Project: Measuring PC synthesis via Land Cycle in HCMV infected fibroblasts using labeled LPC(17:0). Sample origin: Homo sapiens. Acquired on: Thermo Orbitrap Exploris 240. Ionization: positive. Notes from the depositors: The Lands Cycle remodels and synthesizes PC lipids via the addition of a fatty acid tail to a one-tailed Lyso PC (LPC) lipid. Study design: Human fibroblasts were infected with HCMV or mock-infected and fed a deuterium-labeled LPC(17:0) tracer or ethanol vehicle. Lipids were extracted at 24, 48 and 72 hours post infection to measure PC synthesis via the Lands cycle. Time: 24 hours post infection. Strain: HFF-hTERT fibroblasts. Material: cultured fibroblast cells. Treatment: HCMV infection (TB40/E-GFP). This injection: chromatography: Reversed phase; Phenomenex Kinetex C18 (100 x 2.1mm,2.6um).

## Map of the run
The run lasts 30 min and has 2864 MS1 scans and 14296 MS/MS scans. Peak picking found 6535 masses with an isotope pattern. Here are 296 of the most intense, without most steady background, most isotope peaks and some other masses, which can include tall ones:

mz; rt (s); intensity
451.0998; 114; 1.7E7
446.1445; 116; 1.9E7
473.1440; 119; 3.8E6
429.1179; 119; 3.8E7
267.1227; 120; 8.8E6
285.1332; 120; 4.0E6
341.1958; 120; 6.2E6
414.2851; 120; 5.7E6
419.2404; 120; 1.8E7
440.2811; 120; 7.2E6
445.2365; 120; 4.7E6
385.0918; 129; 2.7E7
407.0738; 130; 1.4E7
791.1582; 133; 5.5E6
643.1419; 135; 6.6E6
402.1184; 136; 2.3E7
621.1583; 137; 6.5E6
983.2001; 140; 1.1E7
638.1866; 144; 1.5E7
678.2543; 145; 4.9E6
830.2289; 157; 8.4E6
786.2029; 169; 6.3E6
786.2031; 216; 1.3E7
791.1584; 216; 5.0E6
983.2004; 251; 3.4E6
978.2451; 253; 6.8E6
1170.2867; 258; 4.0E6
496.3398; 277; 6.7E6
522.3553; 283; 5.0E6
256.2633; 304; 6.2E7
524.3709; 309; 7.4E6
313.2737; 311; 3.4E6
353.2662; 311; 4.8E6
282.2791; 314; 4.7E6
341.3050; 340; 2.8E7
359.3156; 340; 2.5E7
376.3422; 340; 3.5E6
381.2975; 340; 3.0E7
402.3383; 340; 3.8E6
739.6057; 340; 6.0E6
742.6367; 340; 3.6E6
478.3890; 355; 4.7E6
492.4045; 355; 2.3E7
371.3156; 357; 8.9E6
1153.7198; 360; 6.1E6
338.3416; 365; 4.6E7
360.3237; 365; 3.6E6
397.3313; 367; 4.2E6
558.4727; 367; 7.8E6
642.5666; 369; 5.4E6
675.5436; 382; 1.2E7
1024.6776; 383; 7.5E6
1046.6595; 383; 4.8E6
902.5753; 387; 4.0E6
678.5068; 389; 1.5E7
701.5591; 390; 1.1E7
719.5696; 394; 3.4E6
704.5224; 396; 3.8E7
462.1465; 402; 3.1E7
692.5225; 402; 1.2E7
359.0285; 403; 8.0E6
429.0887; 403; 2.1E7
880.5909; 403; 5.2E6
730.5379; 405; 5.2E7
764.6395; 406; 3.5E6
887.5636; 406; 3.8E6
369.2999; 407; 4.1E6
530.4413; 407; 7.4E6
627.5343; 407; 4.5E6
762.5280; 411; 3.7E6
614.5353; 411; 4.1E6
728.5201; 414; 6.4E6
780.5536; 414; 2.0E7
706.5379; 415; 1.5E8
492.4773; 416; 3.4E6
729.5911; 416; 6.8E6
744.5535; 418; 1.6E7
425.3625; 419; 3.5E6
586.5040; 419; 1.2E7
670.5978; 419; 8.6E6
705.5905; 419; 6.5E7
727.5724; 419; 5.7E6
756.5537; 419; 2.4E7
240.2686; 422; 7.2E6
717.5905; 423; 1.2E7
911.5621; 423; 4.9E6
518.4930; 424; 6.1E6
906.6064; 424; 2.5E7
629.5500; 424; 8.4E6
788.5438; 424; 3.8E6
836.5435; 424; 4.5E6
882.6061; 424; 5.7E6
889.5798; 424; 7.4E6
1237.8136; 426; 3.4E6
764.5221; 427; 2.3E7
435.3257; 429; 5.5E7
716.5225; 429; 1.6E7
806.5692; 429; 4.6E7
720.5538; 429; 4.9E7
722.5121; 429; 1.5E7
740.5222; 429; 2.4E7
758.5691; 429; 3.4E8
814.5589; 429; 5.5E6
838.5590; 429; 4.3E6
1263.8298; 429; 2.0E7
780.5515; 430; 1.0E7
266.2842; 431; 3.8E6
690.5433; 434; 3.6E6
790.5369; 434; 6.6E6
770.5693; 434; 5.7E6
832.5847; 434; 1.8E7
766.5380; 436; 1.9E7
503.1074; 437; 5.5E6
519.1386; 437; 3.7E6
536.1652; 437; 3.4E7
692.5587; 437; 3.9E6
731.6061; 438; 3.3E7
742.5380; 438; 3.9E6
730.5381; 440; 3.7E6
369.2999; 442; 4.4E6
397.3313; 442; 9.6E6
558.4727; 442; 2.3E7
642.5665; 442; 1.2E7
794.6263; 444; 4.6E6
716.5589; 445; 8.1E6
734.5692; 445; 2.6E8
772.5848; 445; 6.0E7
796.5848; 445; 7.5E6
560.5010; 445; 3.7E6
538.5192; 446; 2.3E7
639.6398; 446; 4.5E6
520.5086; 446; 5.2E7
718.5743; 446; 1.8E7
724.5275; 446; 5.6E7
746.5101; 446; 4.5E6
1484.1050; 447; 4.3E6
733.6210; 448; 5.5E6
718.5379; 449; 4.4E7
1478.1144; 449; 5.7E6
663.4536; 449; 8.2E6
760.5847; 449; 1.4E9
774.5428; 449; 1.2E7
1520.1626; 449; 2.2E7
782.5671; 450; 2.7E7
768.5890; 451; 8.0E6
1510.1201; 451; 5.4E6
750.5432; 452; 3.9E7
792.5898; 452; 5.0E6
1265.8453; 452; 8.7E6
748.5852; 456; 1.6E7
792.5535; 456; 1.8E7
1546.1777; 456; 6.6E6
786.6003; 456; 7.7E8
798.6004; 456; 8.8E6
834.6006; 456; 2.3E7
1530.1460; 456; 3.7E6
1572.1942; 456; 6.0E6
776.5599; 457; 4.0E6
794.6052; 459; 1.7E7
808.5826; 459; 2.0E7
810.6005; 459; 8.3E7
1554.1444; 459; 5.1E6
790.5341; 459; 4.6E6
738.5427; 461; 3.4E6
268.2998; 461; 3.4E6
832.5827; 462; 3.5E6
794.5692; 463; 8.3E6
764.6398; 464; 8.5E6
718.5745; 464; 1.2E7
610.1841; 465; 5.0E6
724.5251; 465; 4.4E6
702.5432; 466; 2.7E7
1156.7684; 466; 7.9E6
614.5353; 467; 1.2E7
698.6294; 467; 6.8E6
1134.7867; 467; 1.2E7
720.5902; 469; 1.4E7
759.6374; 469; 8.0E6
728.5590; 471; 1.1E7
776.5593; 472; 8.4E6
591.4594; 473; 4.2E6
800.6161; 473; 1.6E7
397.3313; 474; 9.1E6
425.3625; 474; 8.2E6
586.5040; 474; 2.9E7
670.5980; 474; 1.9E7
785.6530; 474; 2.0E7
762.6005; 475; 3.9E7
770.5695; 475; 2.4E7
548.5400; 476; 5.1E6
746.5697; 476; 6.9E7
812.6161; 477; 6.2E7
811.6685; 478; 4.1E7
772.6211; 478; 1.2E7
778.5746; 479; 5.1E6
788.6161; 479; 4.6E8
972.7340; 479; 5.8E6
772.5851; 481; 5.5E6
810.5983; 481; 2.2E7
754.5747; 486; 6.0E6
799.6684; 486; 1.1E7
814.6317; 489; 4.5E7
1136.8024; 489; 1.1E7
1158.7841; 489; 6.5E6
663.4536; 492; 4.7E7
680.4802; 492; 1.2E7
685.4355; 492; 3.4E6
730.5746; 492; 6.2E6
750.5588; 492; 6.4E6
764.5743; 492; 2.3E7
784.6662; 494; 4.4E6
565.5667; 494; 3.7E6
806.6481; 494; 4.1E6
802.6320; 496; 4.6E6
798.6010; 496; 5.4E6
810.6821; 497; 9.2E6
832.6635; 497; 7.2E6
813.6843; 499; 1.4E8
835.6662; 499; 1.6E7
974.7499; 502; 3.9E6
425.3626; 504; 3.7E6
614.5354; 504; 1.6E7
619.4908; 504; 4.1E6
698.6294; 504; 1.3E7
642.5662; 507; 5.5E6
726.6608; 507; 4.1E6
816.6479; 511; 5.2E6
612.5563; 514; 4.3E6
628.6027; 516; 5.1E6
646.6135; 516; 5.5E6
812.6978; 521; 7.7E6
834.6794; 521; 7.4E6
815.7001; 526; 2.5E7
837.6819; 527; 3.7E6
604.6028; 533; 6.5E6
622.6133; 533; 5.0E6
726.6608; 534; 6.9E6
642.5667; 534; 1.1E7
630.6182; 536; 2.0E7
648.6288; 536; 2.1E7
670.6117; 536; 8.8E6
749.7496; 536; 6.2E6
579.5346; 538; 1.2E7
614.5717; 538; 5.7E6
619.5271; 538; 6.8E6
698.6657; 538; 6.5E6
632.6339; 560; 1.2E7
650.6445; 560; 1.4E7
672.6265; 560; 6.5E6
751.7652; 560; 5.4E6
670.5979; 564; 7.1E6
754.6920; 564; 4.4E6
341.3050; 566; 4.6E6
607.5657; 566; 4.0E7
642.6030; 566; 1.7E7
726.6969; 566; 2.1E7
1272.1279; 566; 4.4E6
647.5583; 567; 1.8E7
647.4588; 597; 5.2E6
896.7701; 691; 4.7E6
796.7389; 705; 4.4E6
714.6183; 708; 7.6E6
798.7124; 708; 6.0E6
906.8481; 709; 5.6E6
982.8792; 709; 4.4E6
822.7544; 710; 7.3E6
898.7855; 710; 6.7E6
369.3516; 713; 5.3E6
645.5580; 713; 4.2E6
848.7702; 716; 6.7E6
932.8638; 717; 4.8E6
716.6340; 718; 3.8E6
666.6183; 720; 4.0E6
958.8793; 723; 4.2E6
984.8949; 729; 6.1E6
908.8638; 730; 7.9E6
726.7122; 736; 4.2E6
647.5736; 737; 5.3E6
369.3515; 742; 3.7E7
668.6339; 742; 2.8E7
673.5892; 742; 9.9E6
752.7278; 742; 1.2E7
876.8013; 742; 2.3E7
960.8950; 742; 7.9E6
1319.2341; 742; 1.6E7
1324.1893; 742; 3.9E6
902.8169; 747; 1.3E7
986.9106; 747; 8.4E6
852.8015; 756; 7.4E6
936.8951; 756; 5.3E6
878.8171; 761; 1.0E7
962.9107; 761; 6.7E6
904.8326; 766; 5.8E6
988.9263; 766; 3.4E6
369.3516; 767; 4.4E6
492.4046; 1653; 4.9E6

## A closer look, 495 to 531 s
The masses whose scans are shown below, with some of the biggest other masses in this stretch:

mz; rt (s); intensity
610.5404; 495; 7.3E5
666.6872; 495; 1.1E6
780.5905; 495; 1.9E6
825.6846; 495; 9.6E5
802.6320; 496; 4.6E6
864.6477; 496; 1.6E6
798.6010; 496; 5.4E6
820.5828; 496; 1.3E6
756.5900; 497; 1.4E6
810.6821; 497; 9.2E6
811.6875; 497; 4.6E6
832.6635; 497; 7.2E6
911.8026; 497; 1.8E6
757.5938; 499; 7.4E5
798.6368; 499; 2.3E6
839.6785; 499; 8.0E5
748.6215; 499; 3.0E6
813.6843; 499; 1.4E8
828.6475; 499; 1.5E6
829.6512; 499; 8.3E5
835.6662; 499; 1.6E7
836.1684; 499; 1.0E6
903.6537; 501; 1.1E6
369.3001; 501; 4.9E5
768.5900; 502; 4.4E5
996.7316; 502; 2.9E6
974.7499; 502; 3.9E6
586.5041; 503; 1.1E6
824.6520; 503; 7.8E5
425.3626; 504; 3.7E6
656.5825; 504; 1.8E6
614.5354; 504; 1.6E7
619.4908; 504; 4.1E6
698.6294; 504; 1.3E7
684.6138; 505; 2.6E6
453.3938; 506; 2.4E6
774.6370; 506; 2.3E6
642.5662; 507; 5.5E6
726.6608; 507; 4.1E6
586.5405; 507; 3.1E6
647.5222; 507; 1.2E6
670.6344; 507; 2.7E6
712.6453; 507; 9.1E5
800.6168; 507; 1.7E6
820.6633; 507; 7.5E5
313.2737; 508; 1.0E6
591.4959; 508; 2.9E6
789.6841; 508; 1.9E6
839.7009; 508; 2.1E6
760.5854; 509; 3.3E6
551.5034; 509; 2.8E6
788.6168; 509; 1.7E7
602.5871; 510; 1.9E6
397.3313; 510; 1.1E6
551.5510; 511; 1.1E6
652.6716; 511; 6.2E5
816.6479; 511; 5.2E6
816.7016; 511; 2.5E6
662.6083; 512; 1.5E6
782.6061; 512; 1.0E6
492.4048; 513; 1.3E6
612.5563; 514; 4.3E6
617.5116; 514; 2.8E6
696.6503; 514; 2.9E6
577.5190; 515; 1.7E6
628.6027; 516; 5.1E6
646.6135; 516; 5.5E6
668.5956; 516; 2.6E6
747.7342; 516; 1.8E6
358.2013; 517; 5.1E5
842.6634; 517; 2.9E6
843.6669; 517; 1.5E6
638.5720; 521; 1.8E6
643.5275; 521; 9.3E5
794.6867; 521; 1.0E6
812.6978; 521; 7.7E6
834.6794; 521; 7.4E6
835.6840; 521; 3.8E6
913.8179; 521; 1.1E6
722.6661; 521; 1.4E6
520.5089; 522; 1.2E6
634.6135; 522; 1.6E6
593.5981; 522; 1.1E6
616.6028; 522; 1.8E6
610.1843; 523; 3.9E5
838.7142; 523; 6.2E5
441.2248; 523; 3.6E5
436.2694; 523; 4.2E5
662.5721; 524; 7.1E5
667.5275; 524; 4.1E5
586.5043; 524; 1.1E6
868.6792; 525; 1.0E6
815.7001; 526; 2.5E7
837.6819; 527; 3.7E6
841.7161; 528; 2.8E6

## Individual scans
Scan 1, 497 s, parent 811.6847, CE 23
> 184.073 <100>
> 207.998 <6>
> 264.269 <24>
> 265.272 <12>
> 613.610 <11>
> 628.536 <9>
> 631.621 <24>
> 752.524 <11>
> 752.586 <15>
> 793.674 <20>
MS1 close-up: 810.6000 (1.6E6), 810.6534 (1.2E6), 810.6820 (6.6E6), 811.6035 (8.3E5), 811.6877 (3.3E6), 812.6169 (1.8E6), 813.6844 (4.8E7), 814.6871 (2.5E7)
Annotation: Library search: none. Formula: undetermined. Mass differences fit H2O to 793.674, C6H12O6 to 631.621.

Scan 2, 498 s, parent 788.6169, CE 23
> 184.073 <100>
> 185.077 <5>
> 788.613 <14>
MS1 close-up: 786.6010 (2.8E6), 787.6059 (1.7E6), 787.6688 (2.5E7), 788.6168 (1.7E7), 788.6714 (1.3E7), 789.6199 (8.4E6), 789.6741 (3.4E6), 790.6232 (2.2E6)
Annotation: Likely the lipid PC 36:1 (C44H86NO8P, [M+H]+).
Peak formulas, by exact mass: 788.613 precursor; 184.073 C5H15NO4P+

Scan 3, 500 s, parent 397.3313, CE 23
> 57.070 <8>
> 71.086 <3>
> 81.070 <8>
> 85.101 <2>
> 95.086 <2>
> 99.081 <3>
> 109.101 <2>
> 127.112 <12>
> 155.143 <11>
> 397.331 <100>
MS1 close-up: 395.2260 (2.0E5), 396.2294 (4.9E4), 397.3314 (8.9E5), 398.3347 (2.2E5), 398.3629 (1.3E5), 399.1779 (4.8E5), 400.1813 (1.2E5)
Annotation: Composition C24H45O4+; not identified further. Class: Fatty Acyls.
Peak formulas, by exact mass: 397.331 precursor; 155.143 C10H19O+; 127.112 C8H15O+; 109.101 C8H13+; 99.081 C6H11O+; 95.086 C7H11+; 85.101 C6H13+; 81.070 C6H9+; 71.086 C5H11+; 57.070 C4H9+

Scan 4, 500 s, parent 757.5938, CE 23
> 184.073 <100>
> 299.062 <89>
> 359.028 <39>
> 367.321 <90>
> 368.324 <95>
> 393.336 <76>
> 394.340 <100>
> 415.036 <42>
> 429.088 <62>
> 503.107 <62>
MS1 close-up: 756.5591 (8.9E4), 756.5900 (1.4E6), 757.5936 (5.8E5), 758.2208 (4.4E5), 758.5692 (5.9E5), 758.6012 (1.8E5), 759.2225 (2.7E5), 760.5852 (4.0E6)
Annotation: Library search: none. Formula: undetermined.

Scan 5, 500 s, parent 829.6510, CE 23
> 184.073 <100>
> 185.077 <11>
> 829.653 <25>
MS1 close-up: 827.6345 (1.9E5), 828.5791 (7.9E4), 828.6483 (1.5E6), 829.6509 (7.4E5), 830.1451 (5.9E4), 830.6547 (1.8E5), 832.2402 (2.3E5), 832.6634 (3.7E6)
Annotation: Ion formula probably C47H91NO8P+.

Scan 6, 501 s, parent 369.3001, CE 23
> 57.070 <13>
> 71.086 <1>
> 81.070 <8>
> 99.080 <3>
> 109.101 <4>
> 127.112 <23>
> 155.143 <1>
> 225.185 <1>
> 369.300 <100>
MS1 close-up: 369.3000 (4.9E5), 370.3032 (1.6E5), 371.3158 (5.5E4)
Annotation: Ion formula probably C22H41O4+.
Peak formulas, by exact mass: 369.300 precursor; 225.185 C14H25O2+; 155.143 C10H19O+; 127.112 C8H15O+; 109.101 C8H13+; 99.080 C6H11O+; 81.070 C6H9+; 71.086 C5H11+; 57.070 C4H9+

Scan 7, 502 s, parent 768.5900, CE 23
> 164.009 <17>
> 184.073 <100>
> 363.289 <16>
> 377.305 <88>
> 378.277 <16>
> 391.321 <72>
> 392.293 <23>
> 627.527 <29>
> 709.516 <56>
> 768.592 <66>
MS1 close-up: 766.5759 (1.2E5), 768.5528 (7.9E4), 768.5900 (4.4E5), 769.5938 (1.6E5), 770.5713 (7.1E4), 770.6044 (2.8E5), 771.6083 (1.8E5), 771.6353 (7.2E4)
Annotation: Composition C44H83NO7P+; not identified further. A better scan would help confirm this.
Peak formulas, by exact mass: 768.592 precursor; 709.516 C41H74O7P+ loss of C3H9N; 392.293 C20H43NO4P+; 391.321 C25H43O3+; 378.277 C19H41NO4P+; 377.305 C24H41O3+; 363.289 C23H39O3+; 184.073 C5H15NO4P+

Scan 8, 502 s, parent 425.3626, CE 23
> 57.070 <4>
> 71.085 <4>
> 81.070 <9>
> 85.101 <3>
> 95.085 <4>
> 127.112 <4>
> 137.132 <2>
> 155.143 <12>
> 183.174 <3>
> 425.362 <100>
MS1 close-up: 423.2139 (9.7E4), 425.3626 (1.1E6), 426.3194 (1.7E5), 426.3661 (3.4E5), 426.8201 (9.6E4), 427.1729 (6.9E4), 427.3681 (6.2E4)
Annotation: Composition C26H49O4+; not identified further. May be an in-source fragment.
Peak formulas, by exact mass: 425.362 precursor; 183.174 C12H23O+; 155.143 C10H19O+; 137.132 C10H17+; 127.112 C8H15O+; 95.085 C7H11+; 85.101 C6H13+; 81.070 C6H9+; 71.085 C5H11+; 57.070 C4H9+

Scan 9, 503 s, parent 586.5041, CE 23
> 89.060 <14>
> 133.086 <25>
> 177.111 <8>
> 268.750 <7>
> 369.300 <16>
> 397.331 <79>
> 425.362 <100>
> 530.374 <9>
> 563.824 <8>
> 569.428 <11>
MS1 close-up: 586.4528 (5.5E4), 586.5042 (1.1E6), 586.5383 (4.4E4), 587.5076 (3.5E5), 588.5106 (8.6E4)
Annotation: Ion formula probably C34H68NO6+.
Peak formulas, by exact mass: 425.362 C26H49O4+; 397.331 C24H45O4+; 369.300 C22H41O4+

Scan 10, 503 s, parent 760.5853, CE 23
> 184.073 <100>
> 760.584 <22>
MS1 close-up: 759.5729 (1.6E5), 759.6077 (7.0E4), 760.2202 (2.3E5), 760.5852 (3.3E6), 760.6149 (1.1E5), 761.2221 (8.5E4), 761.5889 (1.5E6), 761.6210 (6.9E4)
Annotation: Ion C42H83NO8P+, likely [M+H]+ of C42H82NO8P; structure open. Class: Glycerophospholipids.
Peak formulas, by exact mass: 760.584 precursor; 184.073 C5H15NO4P+

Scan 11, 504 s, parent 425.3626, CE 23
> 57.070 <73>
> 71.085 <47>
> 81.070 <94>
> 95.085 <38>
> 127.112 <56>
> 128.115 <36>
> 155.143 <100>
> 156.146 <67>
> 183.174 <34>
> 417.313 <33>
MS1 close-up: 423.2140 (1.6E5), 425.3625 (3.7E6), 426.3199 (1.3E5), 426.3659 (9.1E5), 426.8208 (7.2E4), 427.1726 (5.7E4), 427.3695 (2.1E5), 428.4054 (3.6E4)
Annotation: Composition C26H49O4+; not identified further. May be an in-source fragment.
Peak formulas, by exact mass: 183.174 C12H23O+; 155.143 C10H19O+; 127.112 C8H15O+; 95.085 C7H11+; 81.070 C6H9+; 71.085 C5H11+; 57.070 C4H9+

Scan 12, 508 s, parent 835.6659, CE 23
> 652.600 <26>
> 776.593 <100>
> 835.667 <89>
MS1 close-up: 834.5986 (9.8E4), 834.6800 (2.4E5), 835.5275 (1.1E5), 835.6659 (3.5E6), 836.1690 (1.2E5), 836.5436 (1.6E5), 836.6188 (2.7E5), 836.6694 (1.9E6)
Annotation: [M+Na]+ of SM 42:2;O2, C47H93N2O6P.
Peak formulas, by exact mass: 835.667 precursor; 776.593 C44H84NNaO6P+ loss of C3H9N; 652.600 C42H79NNaO2+

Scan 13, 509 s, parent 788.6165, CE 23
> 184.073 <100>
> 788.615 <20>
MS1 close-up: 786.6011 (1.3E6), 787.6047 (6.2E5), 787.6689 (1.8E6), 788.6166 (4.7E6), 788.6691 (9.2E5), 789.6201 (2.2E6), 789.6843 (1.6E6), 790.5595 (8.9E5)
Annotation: [M+H]+ of PC 36:1, C44H86NO8P.
Peak formulas, by exact mass: 788.615 precursor; 184.073 C5H15NO4P+

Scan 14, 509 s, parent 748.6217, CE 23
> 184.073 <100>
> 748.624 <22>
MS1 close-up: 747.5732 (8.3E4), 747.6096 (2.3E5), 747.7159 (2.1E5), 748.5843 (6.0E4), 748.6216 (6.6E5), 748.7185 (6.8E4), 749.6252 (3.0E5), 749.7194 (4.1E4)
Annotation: [M+H]+ of PC O-34:0, C42H86NO7P.
Peak formulas, by exact mass: 748.624 precursor; 184.073 C5H15NO4P+

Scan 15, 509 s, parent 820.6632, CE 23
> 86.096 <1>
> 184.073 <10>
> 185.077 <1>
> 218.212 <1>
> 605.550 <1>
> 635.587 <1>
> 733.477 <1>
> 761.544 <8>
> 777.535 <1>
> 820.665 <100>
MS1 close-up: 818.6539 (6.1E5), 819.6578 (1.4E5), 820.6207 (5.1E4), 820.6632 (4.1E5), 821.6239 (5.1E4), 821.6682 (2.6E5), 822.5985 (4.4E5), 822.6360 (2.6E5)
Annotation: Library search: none. Formula: undetermined.

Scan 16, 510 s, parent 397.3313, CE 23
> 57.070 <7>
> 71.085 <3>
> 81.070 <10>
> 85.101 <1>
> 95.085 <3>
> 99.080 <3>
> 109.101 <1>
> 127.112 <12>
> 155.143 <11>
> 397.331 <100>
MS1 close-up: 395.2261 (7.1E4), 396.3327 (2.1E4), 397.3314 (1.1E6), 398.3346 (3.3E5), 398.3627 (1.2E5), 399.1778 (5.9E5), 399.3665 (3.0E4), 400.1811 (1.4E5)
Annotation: Composition C24H45O4+; not identified further. Class: Fatty Acyls. May be an in-source fragment.
Peak formulas, by exact mass: 397.331 precursor; 155.143 C10H19O+; 127.112 C8H15O+; 109.101 C8H13+; 99.080 C6H11O+; 95.085 C7H11+; 85.101 C6H13+; 81.070 C6H9+; 71.085 C5H11+; 57.070 C4H9+

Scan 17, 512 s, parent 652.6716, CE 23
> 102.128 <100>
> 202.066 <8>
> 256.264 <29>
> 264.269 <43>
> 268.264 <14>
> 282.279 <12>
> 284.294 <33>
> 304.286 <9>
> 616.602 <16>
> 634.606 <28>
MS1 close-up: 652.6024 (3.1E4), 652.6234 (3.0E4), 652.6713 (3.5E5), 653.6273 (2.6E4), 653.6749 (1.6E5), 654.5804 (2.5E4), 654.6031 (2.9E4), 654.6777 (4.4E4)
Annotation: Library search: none. Tentative formulas, best first: C41H86N3O2+ 0.54. Under C41H86N3O2+: assigned product ions: 284.294 C18H38NO+, 282.279 C18H36NO+, 268.264 C17H34NO+, 264.269 C18H34N+, 256.264 C16H34NO+, 102.128 C6H16N+.

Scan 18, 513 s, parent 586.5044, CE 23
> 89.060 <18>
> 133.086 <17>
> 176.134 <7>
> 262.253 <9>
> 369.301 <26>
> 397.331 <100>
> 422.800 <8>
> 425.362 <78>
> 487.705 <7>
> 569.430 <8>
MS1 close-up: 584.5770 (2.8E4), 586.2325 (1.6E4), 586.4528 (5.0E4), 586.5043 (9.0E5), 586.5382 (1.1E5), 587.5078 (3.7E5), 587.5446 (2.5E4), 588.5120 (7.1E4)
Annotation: Ion formula probably C34H68NO6+.
Peak formulas, by exact mass: 425.362 C26H49O4+; 397.331 C24H45O4+; 262.253 C18H32N+

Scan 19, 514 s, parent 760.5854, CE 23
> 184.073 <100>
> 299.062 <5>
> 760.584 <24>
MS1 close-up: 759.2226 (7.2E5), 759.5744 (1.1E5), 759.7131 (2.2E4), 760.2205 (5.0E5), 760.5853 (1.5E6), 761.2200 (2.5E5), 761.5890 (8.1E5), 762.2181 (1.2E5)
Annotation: phosphatidylcholine; PC 34:1; C42H82NO8P; [M+H]+.
Peak formulas, by exact mass: 760.584 precursor; 184.073 C5H15NO4P+

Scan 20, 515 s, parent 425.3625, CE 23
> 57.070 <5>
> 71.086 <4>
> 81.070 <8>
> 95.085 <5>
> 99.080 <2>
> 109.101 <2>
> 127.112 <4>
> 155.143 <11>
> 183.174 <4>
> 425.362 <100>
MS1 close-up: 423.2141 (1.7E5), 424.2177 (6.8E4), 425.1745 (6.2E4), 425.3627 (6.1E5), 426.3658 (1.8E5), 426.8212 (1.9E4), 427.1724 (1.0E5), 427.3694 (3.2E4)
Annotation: Composition C26H49O4+; not identified further. May be an in-source fragment.
Peak formulas, by exact mass: 425.362 precursor; 183.174 C12H23O+; 155.143 C10H19O+; 127.112 C8H15O+; 109.101 C8H13+; 99.080 C6H11O+; 95.085 C7H11+; 81.070 C6H9+; 71.086 C5H11+; 57.070 C4H9+

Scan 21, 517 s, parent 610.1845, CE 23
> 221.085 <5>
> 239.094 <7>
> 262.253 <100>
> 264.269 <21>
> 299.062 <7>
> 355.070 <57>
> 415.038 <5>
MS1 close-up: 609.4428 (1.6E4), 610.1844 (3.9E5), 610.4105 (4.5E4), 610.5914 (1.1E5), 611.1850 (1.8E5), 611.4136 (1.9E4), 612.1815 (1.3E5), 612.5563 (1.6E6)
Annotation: Likely siloxane background ion.

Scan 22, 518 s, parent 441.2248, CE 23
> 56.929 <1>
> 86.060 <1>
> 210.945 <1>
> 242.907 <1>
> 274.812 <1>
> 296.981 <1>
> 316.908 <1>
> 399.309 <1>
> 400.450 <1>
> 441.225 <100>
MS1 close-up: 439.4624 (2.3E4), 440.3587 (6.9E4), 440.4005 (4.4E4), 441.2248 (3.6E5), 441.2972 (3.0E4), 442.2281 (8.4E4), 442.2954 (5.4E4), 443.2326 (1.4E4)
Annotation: Ion formula probably C24H34NaO6+. Another ion of the same compound would help confirm this.

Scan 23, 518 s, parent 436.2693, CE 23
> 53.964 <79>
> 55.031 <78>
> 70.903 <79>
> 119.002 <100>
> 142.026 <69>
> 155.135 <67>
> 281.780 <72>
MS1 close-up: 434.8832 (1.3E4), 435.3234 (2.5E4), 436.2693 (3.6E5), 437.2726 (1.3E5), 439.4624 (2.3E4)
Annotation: Ion formula probably C24H38NO6+. A better scan would help confirm this. Much of the strong signal is not assigned to this ion.

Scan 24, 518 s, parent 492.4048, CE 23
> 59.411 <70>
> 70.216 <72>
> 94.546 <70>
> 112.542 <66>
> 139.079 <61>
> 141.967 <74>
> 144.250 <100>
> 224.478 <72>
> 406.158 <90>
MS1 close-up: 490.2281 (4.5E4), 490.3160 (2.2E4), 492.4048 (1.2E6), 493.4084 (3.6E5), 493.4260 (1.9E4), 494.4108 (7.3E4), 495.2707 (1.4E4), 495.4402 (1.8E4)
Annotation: Ion formula probably C30H54NO4+. A better scan would help confirm this. Much of the strong signal is not assigned to this ion.

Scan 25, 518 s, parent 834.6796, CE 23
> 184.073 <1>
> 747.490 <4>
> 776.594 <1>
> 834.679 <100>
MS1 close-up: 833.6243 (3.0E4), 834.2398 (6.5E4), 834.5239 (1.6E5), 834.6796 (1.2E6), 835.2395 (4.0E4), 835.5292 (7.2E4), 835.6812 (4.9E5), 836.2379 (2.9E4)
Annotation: Ion formula probably C48H93NNaO8+. A better scan would help confirm this.

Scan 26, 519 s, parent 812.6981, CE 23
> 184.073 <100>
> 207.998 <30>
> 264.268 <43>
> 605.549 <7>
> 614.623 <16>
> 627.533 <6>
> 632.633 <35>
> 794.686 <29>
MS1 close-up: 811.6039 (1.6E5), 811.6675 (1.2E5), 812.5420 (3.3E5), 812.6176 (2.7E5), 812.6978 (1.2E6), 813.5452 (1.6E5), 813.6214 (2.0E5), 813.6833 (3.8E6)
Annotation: Lipid: HexCer 18:1;O2/24:0 (C48H93NO8, [M+H]+). Double-bond positions are not determined.
Peak formulas, by exact mass: 794.686 C48H92NO7+ loss of H2O; 632.633 C42H82NO2+; 614.623 C42H80NO+; 605.549 C39H73O4+; 264.268 C18H34N+

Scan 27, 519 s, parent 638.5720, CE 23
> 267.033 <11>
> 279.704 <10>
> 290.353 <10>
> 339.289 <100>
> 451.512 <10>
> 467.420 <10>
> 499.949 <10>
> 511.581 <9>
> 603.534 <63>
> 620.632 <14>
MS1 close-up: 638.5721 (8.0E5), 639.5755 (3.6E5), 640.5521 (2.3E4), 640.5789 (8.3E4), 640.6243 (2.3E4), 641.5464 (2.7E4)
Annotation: DG 18:1_18:1, C39H72O5, [M+NH4]+; diacylglycerol by its class-specific fragments.
Peak formulas, by exact mass: 603.534 C39H71O4+ loss of H2O + NH3; 339.289 C21H39O3+

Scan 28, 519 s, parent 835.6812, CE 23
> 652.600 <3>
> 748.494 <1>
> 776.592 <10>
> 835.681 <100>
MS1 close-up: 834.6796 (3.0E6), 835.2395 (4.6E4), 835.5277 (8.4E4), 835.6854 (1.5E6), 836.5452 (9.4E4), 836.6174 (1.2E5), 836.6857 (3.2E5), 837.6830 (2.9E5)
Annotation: Ion formula probably C48H93NNaO8+. The selected precursor is its M+1 isotope peak.

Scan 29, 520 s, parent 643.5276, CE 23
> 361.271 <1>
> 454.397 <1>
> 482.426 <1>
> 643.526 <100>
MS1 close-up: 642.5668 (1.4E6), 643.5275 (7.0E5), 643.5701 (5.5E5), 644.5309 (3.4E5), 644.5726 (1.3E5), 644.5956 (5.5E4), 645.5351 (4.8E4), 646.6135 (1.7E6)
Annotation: Comes out with scan 27, and the two masses fit one molecule, C39H72O5, as [M+NH4]+ there and [M+Na]+ here. The ion is then C39H72NaO5+.

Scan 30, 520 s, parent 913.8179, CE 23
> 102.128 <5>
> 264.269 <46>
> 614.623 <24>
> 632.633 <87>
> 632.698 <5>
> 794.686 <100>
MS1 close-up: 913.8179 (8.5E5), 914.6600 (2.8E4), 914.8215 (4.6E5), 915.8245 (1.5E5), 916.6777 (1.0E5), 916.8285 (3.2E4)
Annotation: Ion formula probably C54H109N2O8+.
Peak formulas, by exact mass: 632.633 C42H82NO2+; 264.269 C18H34N+; 102.128 C6H16N+

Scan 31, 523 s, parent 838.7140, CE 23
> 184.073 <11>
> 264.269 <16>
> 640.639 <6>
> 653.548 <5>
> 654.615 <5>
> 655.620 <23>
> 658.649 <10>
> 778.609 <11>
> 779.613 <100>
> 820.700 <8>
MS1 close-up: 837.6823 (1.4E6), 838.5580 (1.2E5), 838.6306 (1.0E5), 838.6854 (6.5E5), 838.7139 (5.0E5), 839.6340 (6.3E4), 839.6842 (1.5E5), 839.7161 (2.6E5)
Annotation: Composition C50H96NO8+; not identified further. A better scan would help confirm this. The spectrum may be mixed.

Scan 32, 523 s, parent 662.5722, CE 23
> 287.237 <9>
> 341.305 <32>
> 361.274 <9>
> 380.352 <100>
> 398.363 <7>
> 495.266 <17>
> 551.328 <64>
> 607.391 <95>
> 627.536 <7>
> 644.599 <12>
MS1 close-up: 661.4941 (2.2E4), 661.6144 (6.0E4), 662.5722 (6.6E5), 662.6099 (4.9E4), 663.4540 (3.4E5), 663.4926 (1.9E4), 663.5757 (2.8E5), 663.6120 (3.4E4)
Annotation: Composition C41H76NO5+; not identified further. Much of the strong signal is not assigned to this ion.

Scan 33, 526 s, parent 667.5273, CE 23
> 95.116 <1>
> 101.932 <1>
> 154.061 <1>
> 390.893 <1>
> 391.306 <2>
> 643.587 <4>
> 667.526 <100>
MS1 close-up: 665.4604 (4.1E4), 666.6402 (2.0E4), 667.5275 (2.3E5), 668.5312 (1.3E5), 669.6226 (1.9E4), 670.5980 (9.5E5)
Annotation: Composition C41H72NaO5+; not identified further. Another ion of the same compound would help confirm this.

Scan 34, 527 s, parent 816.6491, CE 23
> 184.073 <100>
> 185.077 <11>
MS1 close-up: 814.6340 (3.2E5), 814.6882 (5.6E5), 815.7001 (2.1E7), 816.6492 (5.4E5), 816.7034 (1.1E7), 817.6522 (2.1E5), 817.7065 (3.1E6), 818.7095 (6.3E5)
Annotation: Ion C46H91NO8P+, likely [M+H]+ of C46H90NO8P; structure open. Class: Glycerophospholipids. A better scan would help confirm this. The spectrum may be mixed.
Peak formulas, by exact mass: 184.073 C5H15NO4P+

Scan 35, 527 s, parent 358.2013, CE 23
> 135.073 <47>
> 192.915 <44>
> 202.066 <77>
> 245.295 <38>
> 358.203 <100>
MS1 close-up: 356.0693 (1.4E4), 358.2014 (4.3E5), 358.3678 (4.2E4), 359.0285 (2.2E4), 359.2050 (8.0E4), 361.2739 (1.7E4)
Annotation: Ion formula probably C21H28NO4+. A better scan would help confirm this.

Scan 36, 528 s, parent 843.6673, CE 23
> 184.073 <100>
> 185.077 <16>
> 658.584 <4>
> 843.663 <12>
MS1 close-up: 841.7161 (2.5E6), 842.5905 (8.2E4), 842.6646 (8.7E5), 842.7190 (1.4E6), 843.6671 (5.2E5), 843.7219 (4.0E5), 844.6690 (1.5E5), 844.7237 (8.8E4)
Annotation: [M+H]+ of PC 40:2, C48H92NO8P. The selected precursor is its M+1 isotope peak.

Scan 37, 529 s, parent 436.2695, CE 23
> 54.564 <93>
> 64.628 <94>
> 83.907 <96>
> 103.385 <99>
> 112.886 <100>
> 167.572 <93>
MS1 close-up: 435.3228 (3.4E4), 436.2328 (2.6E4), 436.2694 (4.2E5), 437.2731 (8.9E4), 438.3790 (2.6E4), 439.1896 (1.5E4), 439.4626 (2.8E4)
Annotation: Ion formula probably C24H38NO6+. A better scan would help confirm this. Much of the strong signal is not assigned to this ion.

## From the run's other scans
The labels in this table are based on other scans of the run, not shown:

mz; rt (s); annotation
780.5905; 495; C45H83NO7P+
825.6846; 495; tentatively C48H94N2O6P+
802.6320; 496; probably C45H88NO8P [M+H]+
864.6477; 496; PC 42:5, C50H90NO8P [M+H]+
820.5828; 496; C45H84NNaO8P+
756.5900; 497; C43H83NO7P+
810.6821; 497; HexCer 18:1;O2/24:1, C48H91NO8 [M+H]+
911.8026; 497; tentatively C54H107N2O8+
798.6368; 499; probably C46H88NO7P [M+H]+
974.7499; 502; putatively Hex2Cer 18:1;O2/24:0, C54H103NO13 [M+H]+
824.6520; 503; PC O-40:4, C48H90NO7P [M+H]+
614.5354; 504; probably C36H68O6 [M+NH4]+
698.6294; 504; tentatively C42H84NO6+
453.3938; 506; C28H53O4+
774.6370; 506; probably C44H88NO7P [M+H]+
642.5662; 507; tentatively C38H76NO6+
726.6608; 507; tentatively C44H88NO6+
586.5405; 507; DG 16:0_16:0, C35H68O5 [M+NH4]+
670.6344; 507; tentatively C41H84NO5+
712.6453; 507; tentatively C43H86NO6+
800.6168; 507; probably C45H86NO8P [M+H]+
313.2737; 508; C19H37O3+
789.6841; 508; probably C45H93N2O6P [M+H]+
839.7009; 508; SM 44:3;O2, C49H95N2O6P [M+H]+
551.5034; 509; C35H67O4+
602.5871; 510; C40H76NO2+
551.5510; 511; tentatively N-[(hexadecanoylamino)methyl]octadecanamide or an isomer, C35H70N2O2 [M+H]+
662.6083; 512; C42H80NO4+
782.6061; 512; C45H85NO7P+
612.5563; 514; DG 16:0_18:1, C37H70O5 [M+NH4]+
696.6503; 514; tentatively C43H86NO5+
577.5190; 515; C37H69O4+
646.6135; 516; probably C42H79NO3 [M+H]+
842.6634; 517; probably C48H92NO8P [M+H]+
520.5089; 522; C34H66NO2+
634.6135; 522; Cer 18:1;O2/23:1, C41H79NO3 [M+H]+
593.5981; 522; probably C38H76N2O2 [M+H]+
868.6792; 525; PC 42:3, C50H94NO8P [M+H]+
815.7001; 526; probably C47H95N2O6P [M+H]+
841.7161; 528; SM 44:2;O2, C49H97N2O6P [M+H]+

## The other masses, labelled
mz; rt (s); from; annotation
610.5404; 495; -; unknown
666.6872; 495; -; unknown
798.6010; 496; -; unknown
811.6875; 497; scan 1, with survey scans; probably an isotope peak of 810.6821
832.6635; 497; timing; probably [M+Na]+ of the molecule that gives 810.6821 (HexCer 18:1;O2/24:1)
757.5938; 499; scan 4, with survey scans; probably an isotope peak of 756.5900
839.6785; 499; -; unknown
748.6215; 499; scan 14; PC O-34:0, C42H86NO7P [M+H]+
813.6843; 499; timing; probably [M+H]+ of the molecule that gives 835.6662 (SM 42:2;O2)
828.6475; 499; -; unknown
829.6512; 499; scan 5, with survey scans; probably an isotope peak of 828.6475
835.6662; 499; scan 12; SM 42:2;O2, C47H93N2O6P [M+Na]+
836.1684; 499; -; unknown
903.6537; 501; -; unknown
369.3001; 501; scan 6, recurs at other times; tentatively C22H41O4+ (perhaps background, or a peak's tail)
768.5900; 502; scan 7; probably C44H83NO7P+
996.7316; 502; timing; probably [M+Na]+ of the molecule that gives 974.7499 (putatively Hex2Cer 18:1;O2/24:0)
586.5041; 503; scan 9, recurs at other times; tentatively C34H68NO6+ (perhaps background, or a peak's tail)
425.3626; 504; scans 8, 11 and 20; C26H49O4+
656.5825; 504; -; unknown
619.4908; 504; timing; probably [M+Na]+ of the molecule that gives 614.5354 (C36H68O6)
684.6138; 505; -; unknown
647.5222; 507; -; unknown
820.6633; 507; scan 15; unknown
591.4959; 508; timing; probably [M+Na]+ of the molecule that gives 586.5405 (DG 16:0_16:0)
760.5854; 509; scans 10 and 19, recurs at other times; PC 34:1, C42H82NO8P [M+H]+ (perhaps background, or a peak's tail)
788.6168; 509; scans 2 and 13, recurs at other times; likely PC 36:1, C44H86NO8P [M+H]+ (perhaps background, or a peak's tail)
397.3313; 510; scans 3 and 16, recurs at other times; C24H45O4+ (perhaps background, or a peak's tail)
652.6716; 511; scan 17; unknown
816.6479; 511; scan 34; probably C46H90NO8P [M+H]+ (the spectrum may be mixed)
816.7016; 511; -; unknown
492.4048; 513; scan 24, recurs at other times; tentatively C30H54NO4+ (the spectrum may be mixed) (perhaps background, or a peak's tail)
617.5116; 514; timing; probably [M+Na]+ of the molecule that gives 612.5563 (DG 16:0_18:1)
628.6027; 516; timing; probably [M+H-H2O]+ of the molecule that gives 646.6135 (C42H79NO3)
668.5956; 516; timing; probably [M+Na]+ of the molecule that gives 646.6135 (C42H79NO3)
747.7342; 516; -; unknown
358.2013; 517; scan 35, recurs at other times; tentatively C21H28NO4+ (perhaps background, or a peak's tail)
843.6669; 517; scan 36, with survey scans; probably an isotope peak of 842.6634
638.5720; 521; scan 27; DG 18:1_18:1, C39H72O5 [M+NH4]+
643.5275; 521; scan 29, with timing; probably [M+Na]+ of the molecule that gives 638.5720 (DG 18:1_18:1)
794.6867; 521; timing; probably [M+H-H2O]+ of the molecule that gives 812.6978 (HexCer 18:1;O2/24:0)
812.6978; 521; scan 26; HexCer 18:1;O2/24:0, C48H93NO8 [M+H]+
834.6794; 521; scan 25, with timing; probably [M+Na]+ of the molecule that gives 812.6978 (HexCer 18:1;O2/24:0)
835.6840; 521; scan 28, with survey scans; probably an isotope peak of 834.6794
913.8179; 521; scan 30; tentatively C54H109N2O8+
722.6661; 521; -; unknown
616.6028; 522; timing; probably [M+H-H2O]+ of the molecule that gives 634.6135 (Cer 18:1;O2/23:1)
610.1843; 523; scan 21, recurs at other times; probably a siloxane background ion (perhaps background, or a peak's tail)
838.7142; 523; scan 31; probably C50H96NO8+ (the spectrum may be mixed)
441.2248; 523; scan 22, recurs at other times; tentatively C24H34NaO6+ (perhaps background, or a peak's tail)
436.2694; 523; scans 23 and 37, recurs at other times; tentatively C24H38NO6+ (the spectrum may be mixed) (perhaps background, or a peak's tail)
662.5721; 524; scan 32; probably C41H76NO5+ (the spectrum may be mixed)
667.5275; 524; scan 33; probably C41H72NaO5+
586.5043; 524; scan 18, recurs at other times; tentatively C34H68NO6+ (perhaps background, or a peak's tail)
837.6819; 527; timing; probably [M+Na]+ of the molecule that gives 815.7001 (C47H95N2O6P)

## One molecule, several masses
- At 497 s, 2 masses probably come from one molecule, HexCer 18:1;O2/24:1 (C48H91NO8): 810.6821 [M+H]+ and 832.6635 [M+Na]+.
- At 499 s, 2 masses probably come from one molecule, SM 42:2;O2 (C47H93N2O6P): 835.6662 [M+Na]+ and 813.6843 [M+H]+.
- At 502 s, 2 masses probably come from one molecule, putatively Hex2Cer 18:1;O2/24:0 (C54H103NO13): 974.7499 [M+H]+ and 996.7316 [M+Na]+.
- At 504 s, 2 masses probably come from one molecule, C36H68O6: 614.5354 [M+NH4]+ and 619.4908 [M+Na]+.
- At 507 s, 2 masses probably come from one molecule, DG 16:0_16:0 (C35H68O5): 586.5405 [M+NH4]+ and 591.4959 [M+Na]+.
- At 514 s, 2 masses probably come from one molecule, DG 16:0_18:1 (C37H70O5): 612.5563 [M+NH4]+ and 617.5116 [M+Na]+.
- At 516 s, 3 masses probably come from one molecule, C42H79NO3: 646.6135 [M+H]+, 668.5956 [M+Na]+ and 628.6027 [M+H-H2O]+.
- At 521 s, 3 masses probably come from one molecule, HexCer 18:1;O2/24:0 (C48H93NO8): 812.6978 [M+H]+, 834.6794 [M+Na]+ and 794.6867 [M+H-H2O]+.
- At 521 s, 2 masses probably come from one molecule, DG 18:1_18:1 (C39H72O5): 638.5720 [M+NH4]+ and 643.5275 [M+Na]+.
- At 522 s, 2 masses probably come from one molecule, Cer 18:1;O2/23:1 (C41H79NO3): 634.6135 [M+H]+ and 616.6028 [M+H-H2O]+.
- At 526 s, 2 masses probably come from one molecule, C47H95N2O6P: 815.7001 [M+H]+ and 837.6819 [M+Na]+.